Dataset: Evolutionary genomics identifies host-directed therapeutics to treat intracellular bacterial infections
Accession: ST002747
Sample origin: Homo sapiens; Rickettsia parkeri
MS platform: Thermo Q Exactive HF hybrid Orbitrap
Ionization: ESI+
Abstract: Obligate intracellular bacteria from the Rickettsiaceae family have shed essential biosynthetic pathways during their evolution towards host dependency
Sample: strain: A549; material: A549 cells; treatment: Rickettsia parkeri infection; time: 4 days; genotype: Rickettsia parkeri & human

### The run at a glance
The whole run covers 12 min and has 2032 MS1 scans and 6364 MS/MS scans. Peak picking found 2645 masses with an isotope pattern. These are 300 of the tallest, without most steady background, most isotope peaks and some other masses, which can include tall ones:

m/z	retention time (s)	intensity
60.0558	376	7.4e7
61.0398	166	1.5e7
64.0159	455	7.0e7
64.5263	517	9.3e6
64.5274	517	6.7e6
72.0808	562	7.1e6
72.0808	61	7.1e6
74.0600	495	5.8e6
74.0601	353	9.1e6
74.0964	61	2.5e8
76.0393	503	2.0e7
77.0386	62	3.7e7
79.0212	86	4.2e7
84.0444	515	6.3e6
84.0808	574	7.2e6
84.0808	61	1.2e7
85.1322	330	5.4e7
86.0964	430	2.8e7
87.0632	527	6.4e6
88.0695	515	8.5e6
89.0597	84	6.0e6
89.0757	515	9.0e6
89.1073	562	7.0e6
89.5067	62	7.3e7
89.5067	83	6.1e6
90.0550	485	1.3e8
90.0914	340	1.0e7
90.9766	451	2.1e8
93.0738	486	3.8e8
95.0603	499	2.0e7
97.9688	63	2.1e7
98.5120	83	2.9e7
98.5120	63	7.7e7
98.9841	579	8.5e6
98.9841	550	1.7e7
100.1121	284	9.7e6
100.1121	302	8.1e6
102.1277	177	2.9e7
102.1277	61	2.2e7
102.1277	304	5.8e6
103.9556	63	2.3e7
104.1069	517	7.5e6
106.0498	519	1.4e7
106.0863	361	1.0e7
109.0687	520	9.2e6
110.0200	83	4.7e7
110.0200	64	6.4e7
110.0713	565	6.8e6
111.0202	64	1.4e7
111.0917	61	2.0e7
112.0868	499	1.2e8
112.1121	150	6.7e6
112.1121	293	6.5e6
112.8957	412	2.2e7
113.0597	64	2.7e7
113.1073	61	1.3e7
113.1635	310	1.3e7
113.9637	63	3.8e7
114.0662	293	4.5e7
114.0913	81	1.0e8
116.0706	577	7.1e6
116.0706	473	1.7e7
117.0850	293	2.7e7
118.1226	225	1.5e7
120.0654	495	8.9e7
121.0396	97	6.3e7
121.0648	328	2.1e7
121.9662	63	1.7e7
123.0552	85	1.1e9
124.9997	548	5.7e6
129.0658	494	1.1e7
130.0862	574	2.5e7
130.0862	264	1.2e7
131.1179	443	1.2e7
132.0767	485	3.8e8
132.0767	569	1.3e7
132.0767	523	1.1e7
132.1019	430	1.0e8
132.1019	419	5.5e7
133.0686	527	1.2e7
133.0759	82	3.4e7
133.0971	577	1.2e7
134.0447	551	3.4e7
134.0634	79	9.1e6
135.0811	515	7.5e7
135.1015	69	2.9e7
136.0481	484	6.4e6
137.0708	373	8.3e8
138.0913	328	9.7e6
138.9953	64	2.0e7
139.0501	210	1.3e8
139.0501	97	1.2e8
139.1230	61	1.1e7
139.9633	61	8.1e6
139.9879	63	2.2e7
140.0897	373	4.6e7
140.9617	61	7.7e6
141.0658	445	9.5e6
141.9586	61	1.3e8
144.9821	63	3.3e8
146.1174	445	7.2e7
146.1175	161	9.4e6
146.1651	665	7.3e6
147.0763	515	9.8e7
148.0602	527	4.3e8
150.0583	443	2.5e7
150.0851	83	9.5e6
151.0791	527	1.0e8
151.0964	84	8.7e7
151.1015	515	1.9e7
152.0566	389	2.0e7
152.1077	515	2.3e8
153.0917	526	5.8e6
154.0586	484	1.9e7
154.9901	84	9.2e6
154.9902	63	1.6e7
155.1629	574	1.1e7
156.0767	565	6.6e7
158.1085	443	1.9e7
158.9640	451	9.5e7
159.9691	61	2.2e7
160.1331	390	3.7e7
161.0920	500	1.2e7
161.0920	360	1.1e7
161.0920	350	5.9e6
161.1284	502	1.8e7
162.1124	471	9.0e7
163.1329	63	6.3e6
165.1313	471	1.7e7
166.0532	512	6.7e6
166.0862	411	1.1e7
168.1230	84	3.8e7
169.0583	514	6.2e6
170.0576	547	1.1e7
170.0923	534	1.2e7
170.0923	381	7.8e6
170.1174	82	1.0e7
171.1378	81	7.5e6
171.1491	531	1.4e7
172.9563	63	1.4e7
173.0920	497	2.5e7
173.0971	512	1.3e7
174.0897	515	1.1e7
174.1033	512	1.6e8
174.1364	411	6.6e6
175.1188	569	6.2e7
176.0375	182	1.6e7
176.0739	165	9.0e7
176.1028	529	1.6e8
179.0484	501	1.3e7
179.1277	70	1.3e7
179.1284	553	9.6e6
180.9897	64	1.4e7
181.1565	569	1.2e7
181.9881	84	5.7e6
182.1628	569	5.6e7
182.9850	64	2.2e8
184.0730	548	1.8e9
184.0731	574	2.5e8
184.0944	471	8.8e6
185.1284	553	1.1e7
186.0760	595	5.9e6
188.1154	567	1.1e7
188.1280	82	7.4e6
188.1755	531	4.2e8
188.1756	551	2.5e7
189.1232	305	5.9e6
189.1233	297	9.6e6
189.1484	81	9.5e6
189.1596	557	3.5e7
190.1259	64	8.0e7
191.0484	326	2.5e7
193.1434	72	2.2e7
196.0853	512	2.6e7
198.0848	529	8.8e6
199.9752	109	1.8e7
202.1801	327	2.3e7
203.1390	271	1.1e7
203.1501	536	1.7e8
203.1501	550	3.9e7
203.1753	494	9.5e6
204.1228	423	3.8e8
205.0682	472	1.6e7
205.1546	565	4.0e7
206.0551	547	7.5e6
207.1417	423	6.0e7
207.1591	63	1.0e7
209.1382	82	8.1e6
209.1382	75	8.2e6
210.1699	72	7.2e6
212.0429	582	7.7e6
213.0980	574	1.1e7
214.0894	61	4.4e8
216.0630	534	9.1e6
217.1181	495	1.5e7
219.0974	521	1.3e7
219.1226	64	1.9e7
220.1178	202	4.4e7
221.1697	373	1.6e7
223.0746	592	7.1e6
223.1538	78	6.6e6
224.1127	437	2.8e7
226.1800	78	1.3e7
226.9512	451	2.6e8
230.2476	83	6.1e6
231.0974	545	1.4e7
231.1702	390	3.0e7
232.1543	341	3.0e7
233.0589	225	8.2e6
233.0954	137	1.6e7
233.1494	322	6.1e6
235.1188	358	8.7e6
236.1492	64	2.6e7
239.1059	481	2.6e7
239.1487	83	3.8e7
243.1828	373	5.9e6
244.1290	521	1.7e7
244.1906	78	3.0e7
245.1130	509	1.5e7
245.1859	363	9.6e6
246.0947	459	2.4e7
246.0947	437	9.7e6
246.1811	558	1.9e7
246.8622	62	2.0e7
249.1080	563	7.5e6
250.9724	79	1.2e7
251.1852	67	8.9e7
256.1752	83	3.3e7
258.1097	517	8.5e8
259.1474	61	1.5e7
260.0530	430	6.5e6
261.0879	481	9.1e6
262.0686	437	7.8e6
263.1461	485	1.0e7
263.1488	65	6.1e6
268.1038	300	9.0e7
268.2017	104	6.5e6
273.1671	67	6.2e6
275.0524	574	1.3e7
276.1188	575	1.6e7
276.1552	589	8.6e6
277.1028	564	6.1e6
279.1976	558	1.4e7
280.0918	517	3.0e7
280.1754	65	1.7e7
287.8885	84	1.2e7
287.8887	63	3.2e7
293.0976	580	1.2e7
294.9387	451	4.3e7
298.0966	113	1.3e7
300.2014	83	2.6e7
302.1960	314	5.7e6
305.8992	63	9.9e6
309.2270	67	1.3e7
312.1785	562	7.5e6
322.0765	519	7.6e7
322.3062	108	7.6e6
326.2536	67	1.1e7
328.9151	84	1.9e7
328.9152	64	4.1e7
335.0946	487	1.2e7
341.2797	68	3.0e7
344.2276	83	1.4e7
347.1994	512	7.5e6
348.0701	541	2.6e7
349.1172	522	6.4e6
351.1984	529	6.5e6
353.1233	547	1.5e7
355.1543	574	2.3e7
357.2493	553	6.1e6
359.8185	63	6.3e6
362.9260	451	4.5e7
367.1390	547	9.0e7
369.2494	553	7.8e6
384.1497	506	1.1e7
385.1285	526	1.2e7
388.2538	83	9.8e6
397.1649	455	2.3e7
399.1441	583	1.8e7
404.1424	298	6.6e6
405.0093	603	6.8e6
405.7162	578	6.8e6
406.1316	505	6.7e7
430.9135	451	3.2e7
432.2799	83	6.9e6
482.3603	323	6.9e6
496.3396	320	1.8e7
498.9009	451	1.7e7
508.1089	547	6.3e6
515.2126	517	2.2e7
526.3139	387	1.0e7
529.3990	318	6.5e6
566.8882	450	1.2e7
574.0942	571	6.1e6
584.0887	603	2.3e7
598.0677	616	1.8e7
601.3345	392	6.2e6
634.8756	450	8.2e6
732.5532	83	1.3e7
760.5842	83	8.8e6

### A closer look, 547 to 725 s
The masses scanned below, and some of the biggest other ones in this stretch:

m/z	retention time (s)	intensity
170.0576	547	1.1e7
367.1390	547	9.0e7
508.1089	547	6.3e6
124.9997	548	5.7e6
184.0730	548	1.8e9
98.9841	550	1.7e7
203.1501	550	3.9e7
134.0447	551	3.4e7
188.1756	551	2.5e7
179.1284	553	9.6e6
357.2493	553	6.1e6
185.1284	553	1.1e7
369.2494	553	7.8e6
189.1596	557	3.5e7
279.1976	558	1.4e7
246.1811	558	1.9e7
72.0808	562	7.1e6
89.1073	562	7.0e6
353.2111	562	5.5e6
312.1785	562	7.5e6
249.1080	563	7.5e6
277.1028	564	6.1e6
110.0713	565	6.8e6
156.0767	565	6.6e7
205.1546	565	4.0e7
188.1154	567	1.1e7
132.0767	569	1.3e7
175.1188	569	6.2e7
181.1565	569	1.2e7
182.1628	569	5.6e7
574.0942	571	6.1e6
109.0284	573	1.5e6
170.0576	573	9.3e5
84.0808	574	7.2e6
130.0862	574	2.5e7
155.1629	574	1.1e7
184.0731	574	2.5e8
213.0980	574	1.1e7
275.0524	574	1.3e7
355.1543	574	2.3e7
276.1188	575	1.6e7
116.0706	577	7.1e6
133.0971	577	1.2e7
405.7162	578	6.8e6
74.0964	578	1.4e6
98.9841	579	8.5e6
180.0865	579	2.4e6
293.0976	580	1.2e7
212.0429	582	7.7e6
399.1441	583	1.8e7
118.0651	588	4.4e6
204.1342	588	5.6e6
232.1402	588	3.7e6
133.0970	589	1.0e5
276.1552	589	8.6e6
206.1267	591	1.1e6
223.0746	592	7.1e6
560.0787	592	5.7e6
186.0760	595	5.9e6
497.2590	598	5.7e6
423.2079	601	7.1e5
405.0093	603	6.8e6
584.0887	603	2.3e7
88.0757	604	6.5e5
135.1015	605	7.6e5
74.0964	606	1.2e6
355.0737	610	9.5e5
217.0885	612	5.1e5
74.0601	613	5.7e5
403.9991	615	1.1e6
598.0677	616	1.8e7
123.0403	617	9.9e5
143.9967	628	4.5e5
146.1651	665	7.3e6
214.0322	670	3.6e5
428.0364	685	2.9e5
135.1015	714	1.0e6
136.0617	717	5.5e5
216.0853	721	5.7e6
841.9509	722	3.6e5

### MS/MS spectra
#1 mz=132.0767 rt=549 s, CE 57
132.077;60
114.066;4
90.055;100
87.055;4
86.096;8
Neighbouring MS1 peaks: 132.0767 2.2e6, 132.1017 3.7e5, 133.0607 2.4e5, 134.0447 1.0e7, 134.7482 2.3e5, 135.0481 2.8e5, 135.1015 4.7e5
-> [M+H]+ of C4H9N3O2, probably Creatine, CN(CC(=O)O)C(=N)N. Class: Carboxylic acids and derivatives.
Chance of each structure for C4H9N3O2 [M+H]+:
- Creatine, CN(CC(=O)O)C(=N)N 0.88
- none of these 0.12
Assigned peaks:
- 87.055: C3H7N2O+
- 90.055: C3H8NO2+
- 114.066: C4H8N3O+
- 132.077: C4H10N3O2+ (precursor)

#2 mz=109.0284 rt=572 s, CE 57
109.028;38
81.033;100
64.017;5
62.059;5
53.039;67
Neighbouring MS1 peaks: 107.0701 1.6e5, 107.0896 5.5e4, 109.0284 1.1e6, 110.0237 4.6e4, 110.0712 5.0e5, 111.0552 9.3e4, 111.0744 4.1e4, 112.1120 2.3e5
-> Likely formula C6H4O2 ([M+H]+, ion C6H5O2+).
Chance of each structure for C6H4O2 [M+H]+:
- 5-oxocyclopenta-1,3-diene-1-carbaldehyde, O=CC1=CC=CC1=O 0.06
- 1,2-Benzoquinone, O=C1C=CC=CC1=O 0.05
- none of these 0.89
Assigned peaks:
- 53.039: C4H5+
- 81.033: C5H5O+
- 109.028: C6H5O2+ (precursor)

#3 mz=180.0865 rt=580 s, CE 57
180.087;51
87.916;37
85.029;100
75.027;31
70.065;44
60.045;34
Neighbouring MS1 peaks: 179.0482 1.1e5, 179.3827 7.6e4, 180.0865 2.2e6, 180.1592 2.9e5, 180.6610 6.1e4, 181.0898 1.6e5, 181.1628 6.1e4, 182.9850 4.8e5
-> Likely formula C6H13NO5 ([M+H]+, ion C6H14NO5+).
Chance of each structure for C6H13NO5 [M+H]+:
- Nojirimycin, OCC1NC(O)C(O)C(O)C1O 0.31
- 5-amino-2-(hydroxymethyl)oxane-2,3,4-triol, NC1COC(O)(CO)C(O)C1O 0.04
- 5-amino-2,3,4,6-tetrahydroxyhexanal, NC(CO)C(O)C(O)C(O)C=O 0.03
- none of these 0.62
Assigned peaks:
- 60.045: C2H6NO+
- 70.065: C4H8N+
- 85.029: C4H5O2+
- 180.087: C6H14NO5+ (precursor)

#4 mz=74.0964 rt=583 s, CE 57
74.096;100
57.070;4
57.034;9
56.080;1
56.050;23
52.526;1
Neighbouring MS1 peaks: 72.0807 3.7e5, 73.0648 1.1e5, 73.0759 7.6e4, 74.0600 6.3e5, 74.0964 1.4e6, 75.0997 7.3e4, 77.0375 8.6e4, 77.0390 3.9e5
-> Tentative composition C4H12N+.

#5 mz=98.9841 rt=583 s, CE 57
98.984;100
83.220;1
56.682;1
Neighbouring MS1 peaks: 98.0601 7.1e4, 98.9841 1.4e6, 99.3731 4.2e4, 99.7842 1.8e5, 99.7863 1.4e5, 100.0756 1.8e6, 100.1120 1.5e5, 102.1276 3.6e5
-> Tentative composition H4O4P+. May be an in-source fragment.

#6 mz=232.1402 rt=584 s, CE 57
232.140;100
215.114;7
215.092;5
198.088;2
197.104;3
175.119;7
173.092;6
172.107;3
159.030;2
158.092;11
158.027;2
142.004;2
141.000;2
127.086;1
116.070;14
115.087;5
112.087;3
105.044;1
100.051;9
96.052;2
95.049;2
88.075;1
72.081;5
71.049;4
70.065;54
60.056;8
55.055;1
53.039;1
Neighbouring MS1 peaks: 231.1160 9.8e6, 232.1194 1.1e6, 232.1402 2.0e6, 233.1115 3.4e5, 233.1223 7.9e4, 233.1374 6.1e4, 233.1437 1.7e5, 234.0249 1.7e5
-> [M+H]+ of C8H17N5O3; a weak lead is Gly-Arg, N=C(N)NCCCC(NC(=O)CN)C(=O)O or something close to it. Class: Carboxylic acids and derivatives.
Assigned peaks:
- 70.065: C4H8N+
- 71.049: C4H7O+
- 72.081: C4H10N+
- 100.051: C3H6N3O+
- 112.087: C5H10N3+
- 115.087: C5H11N2O+
- 116.070: C5H10NO2+
- 158.092: C6H12N3O2+
- 172.107: C7H14N3O2+
- 173.092: C7H13N2O3+
- 175.119: C6H15N4O2+
- 197.104: C8H13N4O2+
- 215.114: C8H15N4O3+
- 232.140: C8H18N5O3+ (precursor)

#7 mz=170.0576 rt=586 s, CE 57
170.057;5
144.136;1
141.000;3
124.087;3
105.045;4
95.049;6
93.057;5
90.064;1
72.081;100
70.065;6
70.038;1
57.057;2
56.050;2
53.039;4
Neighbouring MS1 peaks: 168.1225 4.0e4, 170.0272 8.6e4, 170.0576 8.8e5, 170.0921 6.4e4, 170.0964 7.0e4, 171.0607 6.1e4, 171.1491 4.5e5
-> [M+H]+ of C4H12NO4P, probably Demanyl phosphate, CN(C)CCOP(=O)(O)O. Class: Organic phosphoric acids and derivatives.
Chance of each structure for C4H12NO4P [M+H]+:
- Demanyl phosphate, CN(C)CCOP(=O)(O)O 0.79
- none of these 0.21
Assigned peaks:
- 70.065: C4H8N+
- 72.081: C4H10N+ (piece *CCN(C)C)
- 170.057: C4H13NO4P+ (precursor)

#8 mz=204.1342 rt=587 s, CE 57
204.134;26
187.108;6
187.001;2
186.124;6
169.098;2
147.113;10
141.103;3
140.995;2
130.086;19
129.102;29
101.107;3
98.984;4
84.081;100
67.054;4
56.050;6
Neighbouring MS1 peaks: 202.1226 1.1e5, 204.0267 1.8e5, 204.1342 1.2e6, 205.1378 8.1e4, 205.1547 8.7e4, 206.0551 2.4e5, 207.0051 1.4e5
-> [M+H]+ of C8H17N3O3; a weak lead is GK dipeptide, NCCCCC(NC(=O)CN)C(=O)O or something close to it. Class: Carboxylic acids and derivatives.
Assigned peaks:
- 56.050: C3H6N+
- 84.081: C5H10N+
- 129.102: C6H13N2O+
- 130.086: C6H12NO2+
- 147.113: C6H15N2O2+
- 186.124: C8H16N3O2+
- 187.108: C8H15N2O3+
- 204.134: C8H18N3O3+ (precursor)

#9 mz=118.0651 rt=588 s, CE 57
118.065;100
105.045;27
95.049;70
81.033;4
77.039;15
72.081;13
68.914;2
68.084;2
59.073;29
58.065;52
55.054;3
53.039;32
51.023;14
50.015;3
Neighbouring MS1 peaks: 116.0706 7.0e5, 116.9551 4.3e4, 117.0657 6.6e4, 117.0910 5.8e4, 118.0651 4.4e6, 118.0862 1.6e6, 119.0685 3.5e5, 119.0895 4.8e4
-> Composition C8H8N+; not identified further.

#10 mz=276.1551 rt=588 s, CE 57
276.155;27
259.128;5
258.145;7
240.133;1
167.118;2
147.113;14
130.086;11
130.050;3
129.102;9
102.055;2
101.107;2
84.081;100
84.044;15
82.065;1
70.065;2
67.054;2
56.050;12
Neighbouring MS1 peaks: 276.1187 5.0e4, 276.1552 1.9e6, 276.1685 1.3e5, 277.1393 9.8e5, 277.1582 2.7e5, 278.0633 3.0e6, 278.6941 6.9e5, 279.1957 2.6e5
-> [M+H]+ of C11H21N3O5; a weak lead is lysylglutamic acid, NCCCCC(N)C(=O)NC(CCC(=O)O)C(=O)O or something close to it. Class: Carboxylic acids and derivatives.
Assigned peaks:
- 56.050: C3H6N+
- 84.044: C4H6NO+
- 84.081: C5H10N+
- 129.102: C6H13N2O+
- 130.086: C6H12NO2+
- 147.113: C6H15N2O2+
- 258.145: C11H20N3O4+
- 259.128: C11H19N2O5+
- 276.155: C11H22N3O5+ (precursor)

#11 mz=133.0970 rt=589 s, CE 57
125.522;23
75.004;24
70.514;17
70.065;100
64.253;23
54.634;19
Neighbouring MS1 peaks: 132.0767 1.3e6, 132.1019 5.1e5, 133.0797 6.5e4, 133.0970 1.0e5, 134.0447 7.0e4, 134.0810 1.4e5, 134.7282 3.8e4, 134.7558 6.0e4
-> Composition C5H13N2O2+; not identified further. This scan alone may not settle the call. Much of the strong signal is not assigned to this ion.

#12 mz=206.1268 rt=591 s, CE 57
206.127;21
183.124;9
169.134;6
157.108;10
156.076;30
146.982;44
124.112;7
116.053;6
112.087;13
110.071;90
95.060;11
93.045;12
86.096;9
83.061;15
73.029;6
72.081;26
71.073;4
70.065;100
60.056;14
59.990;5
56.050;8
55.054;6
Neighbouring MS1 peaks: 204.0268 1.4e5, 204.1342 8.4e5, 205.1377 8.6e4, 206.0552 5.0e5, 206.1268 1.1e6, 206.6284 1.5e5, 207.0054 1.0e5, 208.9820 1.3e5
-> Fragments with one fitting formula: 169.134 C9H17N2O+, 124.112 C8H14N+, 112.087 C5H10N3+, 110.071 C5H8N3+, 95.060 C5H7N2+, 86.096 C5H12N+, 83.061 C4H7N2+, 72.081 C4H10N+, 70.065 C4H8N+, 56.050 C3H6N+, 55.054 C4H7+.

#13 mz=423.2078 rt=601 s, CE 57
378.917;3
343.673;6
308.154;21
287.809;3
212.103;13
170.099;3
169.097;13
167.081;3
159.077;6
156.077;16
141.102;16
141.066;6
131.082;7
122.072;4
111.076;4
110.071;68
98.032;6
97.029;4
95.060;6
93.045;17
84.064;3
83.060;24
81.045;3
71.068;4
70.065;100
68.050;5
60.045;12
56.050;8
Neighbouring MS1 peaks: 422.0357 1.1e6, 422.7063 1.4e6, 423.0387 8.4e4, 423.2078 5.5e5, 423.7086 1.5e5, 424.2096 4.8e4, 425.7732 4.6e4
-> Fragments with one fitting formula: 169.097 C8H13N2O2+, 159.077 C6H11N2O3+, 156.077 C6H10N3O2+, 131.082 C5H11N2O2+, 110.071 C5H8N3+, 95.060 C5H7N2+, 93.045 C5H5N2+, 83.060 C4H7N2+, 70.065 C4H8N+, 60.045 C2H6NO+, 56.050 C3H6N+.

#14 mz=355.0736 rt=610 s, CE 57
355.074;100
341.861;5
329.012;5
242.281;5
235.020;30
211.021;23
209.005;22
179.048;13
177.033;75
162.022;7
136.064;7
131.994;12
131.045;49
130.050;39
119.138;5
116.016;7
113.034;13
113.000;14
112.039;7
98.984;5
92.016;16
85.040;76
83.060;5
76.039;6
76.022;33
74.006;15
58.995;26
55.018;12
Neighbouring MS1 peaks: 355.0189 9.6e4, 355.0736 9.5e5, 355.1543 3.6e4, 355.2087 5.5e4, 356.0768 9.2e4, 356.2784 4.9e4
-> [M+H]+ of C10H18N4O6S2; probably Cys-Gly disulfide, NC(CSSCC(N)C(=O)NCC(=O)O)C(=O)NCC(=O)O or a near isomer. Class: Carboxylic acids and derivatives.
Assigned peaks:
- 55.018: C3H3O+
- 58.995: C2H3S+
- 74.006: C2H4NS+
- 76.022: C2H6NS+
- 76.039: C2H6NO2+
- 83.060: C4H7N2+
- 85.040: C3H5N2O+
- 92.016: C2H6NOS+
- 112.039: C5H6NO2+
- 113.034: C4H5N2O2+
- 116.016: C4H6NOS+
- 130.050: C5H8NO3+
- 131.045: C4H7N2O3+
- 162.022: C5H8NO3S+
- 177.033: C5H9N2O3S+
- 179.048: C5H11N2O3S+
- 209.005: C5H9N2O3S2+
- 211.021: C5H11N2O3S2+
- 235.020: C7H11N2O3S2+
- 355.074: C10H19N4O6S2+ (precursor)

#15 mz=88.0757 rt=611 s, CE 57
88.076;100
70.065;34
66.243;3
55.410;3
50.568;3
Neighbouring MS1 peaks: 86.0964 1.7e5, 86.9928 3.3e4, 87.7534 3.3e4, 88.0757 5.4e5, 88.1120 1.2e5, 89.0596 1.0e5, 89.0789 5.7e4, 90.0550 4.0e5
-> Composition C4H10NO+; not identified further. This scan alone may not settle the call.
Chance of each structure for C4H9NO [M+H]+:
- 2-(1-Aziridinyl)ethanol, OCCN1CC1 0.07
- 1-aminocyclobutan-1-ol, NC1(O)CCC1 0.04
- 1-(methylamino)prop-2-en-1-ol, C=CC(O)NC 0.03
- none of these 0.86
Assigned peaks:
- 70.065: C4H8N+
- 88.076: C4H10NO+ (precursor)

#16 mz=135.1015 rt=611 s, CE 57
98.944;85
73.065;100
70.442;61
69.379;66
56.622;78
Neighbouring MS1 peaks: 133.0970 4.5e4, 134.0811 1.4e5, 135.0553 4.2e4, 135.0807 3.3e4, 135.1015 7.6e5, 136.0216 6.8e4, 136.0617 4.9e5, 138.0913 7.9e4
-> Composition C6H15O3+; not identified further. This scan alone may not settle the call. Much of the strong signal is not assigned to this ion.

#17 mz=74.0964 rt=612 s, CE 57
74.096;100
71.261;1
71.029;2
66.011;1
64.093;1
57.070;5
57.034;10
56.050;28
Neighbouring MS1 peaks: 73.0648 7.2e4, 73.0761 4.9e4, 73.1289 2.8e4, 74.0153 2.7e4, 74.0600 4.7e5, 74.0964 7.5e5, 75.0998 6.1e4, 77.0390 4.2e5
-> Tentative composition C4H12N+.

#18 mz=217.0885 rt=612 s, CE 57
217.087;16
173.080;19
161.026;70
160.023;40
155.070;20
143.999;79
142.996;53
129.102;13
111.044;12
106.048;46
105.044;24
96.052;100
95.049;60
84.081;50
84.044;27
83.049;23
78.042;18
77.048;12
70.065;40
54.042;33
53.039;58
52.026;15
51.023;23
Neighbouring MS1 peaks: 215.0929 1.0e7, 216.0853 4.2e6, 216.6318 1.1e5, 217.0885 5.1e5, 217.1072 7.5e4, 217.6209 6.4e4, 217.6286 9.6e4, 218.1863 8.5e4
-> Probably not a sample metabolite as such: magnesium adduct ion, MgC4H16N3O4Na+.

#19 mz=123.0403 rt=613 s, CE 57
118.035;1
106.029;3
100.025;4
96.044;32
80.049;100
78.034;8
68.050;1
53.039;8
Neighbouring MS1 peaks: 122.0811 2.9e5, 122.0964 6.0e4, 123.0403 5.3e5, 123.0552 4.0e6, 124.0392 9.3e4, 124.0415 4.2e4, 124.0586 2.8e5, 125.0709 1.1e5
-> Fragments with one fitting formula: 53.039 C4H5+. The spectrum may be mixed.

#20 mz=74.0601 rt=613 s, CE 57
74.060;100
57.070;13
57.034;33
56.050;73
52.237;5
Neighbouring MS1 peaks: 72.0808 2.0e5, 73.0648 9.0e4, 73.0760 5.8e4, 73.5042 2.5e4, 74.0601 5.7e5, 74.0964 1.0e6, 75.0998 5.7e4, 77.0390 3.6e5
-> Tentatively Aminoacetone, CC(=O)CN (C3H7NO, [M+H]+). The spectrum may be mixed.
Chance of each structure for C3H7NO [M+H]+:
- Aminoacetone, CC(=O)CN 0.52
- none of these 0.48
Assigned peaks:
- 56.050: C3H6N+
- 57.034: C3H5O+
- 74.060: C3H8NO+ (precursor)

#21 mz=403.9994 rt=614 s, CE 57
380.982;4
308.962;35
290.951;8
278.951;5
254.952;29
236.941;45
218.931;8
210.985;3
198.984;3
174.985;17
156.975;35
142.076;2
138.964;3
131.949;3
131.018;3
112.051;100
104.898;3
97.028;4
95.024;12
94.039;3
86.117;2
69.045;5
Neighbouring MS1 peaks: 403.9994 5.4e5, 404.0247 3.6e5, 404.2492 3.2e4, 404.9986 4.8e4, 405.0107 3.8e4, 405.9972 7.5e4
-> Likely inorganic or metal-containing ion.

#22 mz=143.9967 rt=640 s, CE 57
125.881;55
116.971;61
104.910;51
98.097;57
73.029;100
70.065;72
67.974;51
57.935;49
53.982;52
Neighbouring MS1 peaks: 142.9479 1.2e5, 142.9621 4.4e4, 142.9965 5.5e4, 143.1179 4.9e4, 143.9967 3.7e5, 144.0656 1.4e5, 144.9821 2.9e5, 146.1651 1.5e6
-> Likely inorganic or metal-containing ion.

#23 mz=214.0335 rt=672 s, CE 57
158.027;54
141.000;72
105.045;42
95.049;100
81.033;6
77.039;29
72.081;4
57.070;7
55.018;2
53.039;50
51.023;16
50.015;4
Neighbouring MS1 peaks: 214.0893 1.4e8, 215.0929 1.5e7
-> Fragments with one fitting formula: 81.033 C5H5O+, 53.039 C4H5+, 51.023 C4H3+. The spectrum may be mixed.

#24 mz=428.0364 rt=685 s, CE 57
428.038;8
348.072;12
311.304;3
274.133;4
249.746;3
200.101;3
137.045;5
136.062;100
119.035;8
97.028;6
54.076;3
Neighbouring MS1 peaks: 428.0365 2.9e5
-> Tentatively Adenosine 5'-diphosphate, Nc1ncnc2c1ncn2C1OC(COP(=O)(O)OP(=O)(O)O)C(O)C1O (C10H15N5O10P2, [M+H]+). Class: Purine nucleotides.
Chance of each structure for C10H15N5O10P2 [M+H]+:
- Adenosine 5'-diphosphate, Nc1ncnc2c1ncn2C1OC(COP(=O)(O)OP(=O)(O)O)C(O)C1O 0.68
- Adenosine 3',5'-diphosphate, Nc1ncnc2c1ncn2C1OC(COP(=O)(O)O)C(OP(=O)(O)O)C1O 0.05
- none of these 0.27
Assigned peaks:
- 97.028: C5H5O2+
- 119.035: C5H3N4+
- 136.062: C5H6N5+
- 428.038: C10H16N5O10P2+ (precursor)

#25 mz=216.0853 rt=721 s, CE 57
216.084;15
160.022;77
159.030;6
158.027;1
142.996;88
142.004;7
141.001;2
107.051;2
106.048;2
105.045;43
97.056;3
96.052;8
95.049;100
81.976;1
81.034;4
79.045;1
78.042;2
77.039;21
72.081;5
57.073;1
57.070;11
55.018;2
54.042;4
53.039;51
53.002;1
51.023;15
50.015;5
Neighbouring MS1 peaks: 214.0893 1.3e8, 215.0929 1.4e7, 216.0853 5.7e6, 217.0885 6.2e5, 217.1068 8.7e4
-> Losses from the precursor: C4H8 to 160.022. Fragments with one fitting formula: 105.045 C6H5N2+, 95.049 C6H7O+, 77.039 C6H5+, 57.070 C4H9+, 53.039 C4H5+, 51.023 C4H3+.

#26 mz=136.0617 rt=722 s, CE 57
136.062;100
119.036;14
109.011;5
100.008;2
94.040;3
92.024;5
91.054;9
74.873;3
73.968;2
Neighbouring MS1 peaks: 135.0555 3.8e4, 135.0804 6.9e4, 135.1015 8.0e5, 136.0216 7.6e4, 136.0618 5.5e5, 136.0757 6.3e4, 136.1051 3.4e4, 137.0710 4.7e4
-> Composition C5H6N5+; not identified further. This scan alone may not settle the call.
Assigned peaks:
- 92.024: C4H2N3+
- 94.040: C4H4N3+
- 119.036: C5H3N4+
- 136.062: C5H6N5+ (precursor)

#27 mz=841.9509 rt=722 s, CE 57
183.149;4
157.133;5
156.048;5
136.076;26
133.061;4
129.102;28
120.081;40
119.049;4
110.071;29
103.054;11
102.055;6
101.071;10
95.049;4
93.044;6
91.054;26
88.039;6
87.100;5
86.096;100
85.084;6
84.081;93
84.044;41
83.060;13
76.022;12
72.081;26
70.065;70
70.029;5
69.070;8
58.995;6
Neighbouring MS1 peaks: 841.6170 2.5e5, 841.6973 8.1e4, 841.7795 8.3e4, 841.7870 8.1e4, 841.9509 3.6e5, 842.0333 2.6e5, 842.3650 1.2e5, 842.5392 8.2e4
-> Fragments with one fitting formula: 136.076 C8H10NO+, 129.102 C6H13N2O+, 120.081 C8H10N+, 110.071 C5H8N3+, 103.054 C8H7+, 102.055 C4H8NO2+, 101.071 C4H9N2O+, 93.044 C5H5N2+, 91.054 C7H7+, 88.039 C3H6NO2+, 86.096 C5H12N+, 84.081 C5H10N+, 84.044 C4H6NO+, 83.060 C4H7N2+, 72.081 C4H10N+, 70.065 C4H8N+, 69.070 C5H9+. The spectrum may be mixed.

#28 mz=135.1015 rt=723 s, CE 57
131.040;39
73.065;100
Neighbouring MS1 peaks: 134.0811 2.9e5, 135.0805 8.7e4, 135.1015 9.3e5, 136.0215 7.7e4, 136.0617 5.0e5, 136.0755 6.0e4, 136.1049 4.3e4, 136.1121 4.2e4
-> Composition C6H15O3+; not identified further. Class: Organooxygen compounds. This scan alone may not settle the call.
Chance of each structure for C6H14O3 [M+H]+:
- 2-(2-Ethoxyethoxy)ethanol, CCOCCOCCO 0.25
- none of these 0.75
Assigned peaks:
- 73.065: C4H9O+

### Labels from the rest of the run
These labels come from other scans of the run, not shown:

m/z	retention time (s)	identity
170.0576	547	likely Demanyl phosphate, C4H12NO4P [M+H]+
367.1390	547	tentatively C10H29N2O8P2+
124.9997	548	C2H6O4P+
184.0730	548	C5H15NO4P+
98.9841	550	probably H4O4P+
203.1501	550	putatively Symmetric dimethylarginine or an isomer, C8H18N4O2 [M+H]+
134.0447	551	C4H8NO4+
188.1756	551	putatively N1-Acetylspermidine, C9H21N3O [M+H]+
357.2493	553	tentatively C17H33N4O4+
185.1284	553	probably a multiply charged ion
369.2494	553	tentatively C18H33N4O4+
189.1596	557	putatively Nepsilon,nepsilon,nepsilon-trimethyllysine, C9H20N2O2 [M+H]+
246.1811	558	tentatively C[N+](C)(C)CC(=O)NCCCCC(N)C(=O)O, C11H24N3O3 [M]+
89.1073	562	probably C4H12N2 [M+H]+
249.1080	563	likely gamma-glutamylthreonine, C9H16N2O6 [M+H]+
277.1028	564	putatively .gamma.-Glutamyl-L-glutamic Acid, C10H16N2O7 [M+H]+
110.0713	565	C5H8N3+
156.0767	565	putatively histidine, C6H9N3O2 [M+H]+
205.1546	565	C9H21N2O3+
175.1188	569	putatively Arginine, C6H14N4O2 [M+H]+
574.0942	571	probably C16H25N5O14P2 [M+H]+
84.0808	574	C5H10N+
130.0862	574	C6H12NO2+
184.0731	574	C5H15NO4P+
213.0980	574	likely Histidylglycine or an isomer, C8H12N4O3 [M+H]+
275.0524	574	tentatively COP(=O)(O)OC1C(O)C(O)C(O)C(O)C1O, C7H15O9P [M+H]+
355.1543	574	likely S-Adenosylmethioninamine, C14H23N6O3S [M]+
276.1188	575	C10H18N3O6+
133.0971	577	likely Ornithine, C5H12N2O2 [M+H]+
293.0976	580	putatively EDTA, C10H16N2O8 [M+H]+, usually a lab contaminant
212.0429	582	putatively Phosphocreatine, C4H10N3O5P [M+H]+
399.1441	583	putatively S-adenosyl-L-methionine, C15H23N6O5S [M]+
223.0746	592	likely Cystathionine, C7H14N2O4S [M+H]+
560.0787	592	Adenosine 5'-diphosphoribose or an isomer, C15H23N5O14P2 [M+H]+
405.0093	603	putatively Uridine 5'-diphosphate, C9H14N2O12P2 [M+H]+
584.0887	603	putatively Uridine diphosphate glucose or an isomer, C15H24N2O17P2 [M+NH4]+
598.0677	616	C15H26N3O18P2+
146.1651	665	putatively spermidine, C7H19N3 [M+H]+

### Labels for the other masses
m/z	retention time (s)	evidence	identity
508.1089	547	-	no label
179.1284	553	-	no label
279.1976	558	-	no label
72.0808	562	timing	probably [M+H-NH3]+ of the molecule that gives 89.1073 (C4H12N2)
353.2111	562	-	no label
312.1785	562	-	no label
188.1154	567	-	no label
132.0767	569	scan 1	likely Creatine, C4H9N3O2 [M+H]+
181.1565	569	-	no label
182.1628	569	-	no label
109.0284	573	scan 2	probably C6H4O2 [M+H]+
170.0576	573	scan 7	likely Demanyl phosphate, C4H12NO4P [M+H]+
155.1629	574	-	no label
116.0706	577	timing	probably [M+H-NH3]+ of the molecule that gives 133.0971 (likely Ornithine)
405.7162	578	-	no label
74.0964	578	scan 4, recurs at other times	tentatively C4H12N+ (perhaps background, or a peak's tail)
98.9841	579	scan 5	tentatively H4O4P+
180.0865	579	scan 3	probably C6H13NO5 [M+H]+
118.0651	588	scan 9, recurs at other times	probably C8H8N+ (perhaps background, or a peak's tail)
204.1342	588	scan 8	tentatively GK dipeptide or an isomer, C8H17N3O3 [M+H]+
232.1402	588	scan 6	tentatively Gly-Arg or an isomer, C8H17N5O3 [M+H]+
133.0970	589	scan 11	probably C5H13N2O2+ (the spectrum may be mixed)
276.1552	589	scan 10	tentatively lysylglutamic acid or an isomer, C11H21N3O5 [M+H]+
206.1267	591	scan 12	no label
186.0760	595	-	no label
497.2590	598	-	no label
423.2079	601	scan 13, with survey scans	probably an isotope peak of 422.7065
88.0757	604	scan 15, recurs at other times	probably C4H10NO+ (perhaps background, or a peak's tail)
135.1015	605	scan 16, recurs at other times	probably C6H15O3+ (the spectrum may be mixed) (perhaps background, or a peak's tail)
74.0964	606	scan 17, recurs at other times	tentatively C4H12N+ (perhaps background, or a peak's tail)
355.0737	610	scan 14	likely Cys-Gly disulfide or an isomer, C10H18N4O6S2 [M+H]+
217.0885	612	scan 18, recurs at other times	probably a magnesium adduct ion (perhaps background, or a peak's tail)
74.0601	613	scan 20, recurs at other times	tentatively Aminoacetone, C3H7NO [M+H]+ (the spectrum may be mixed) (perhaps background, or a peak's tail)
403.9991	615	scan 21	probably an inorganic or metal-containing ion
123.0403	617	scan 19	no label
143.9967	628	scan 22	probably an inorganic or metal-containing ion
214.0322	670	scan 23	no label
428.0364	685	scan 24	tentatively Adenosine 5'-diphosphate, C10H15N5O10P2 [M+H]+
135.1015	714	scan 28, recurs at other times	probably C6H15O3+ (perhaps background, or a peak's tail)
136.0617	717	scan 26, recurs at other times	probably C5H6N5+ (perhaps background, or a peak's tail)
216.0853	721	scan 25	no label
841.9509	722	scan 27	no label

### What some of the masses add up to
- At 562 s, 2 masses probably come from one molecule, C4H12N2: 89.1073 [M+H]+ and 72.0808 [M+H-NH3]+.
- At 577 s, 2 masses probably come from one molecule, likely Ornithine (C5H12N2O2): 133.0971 [M+H]+ and 116.0706 [M+H-NH3]+.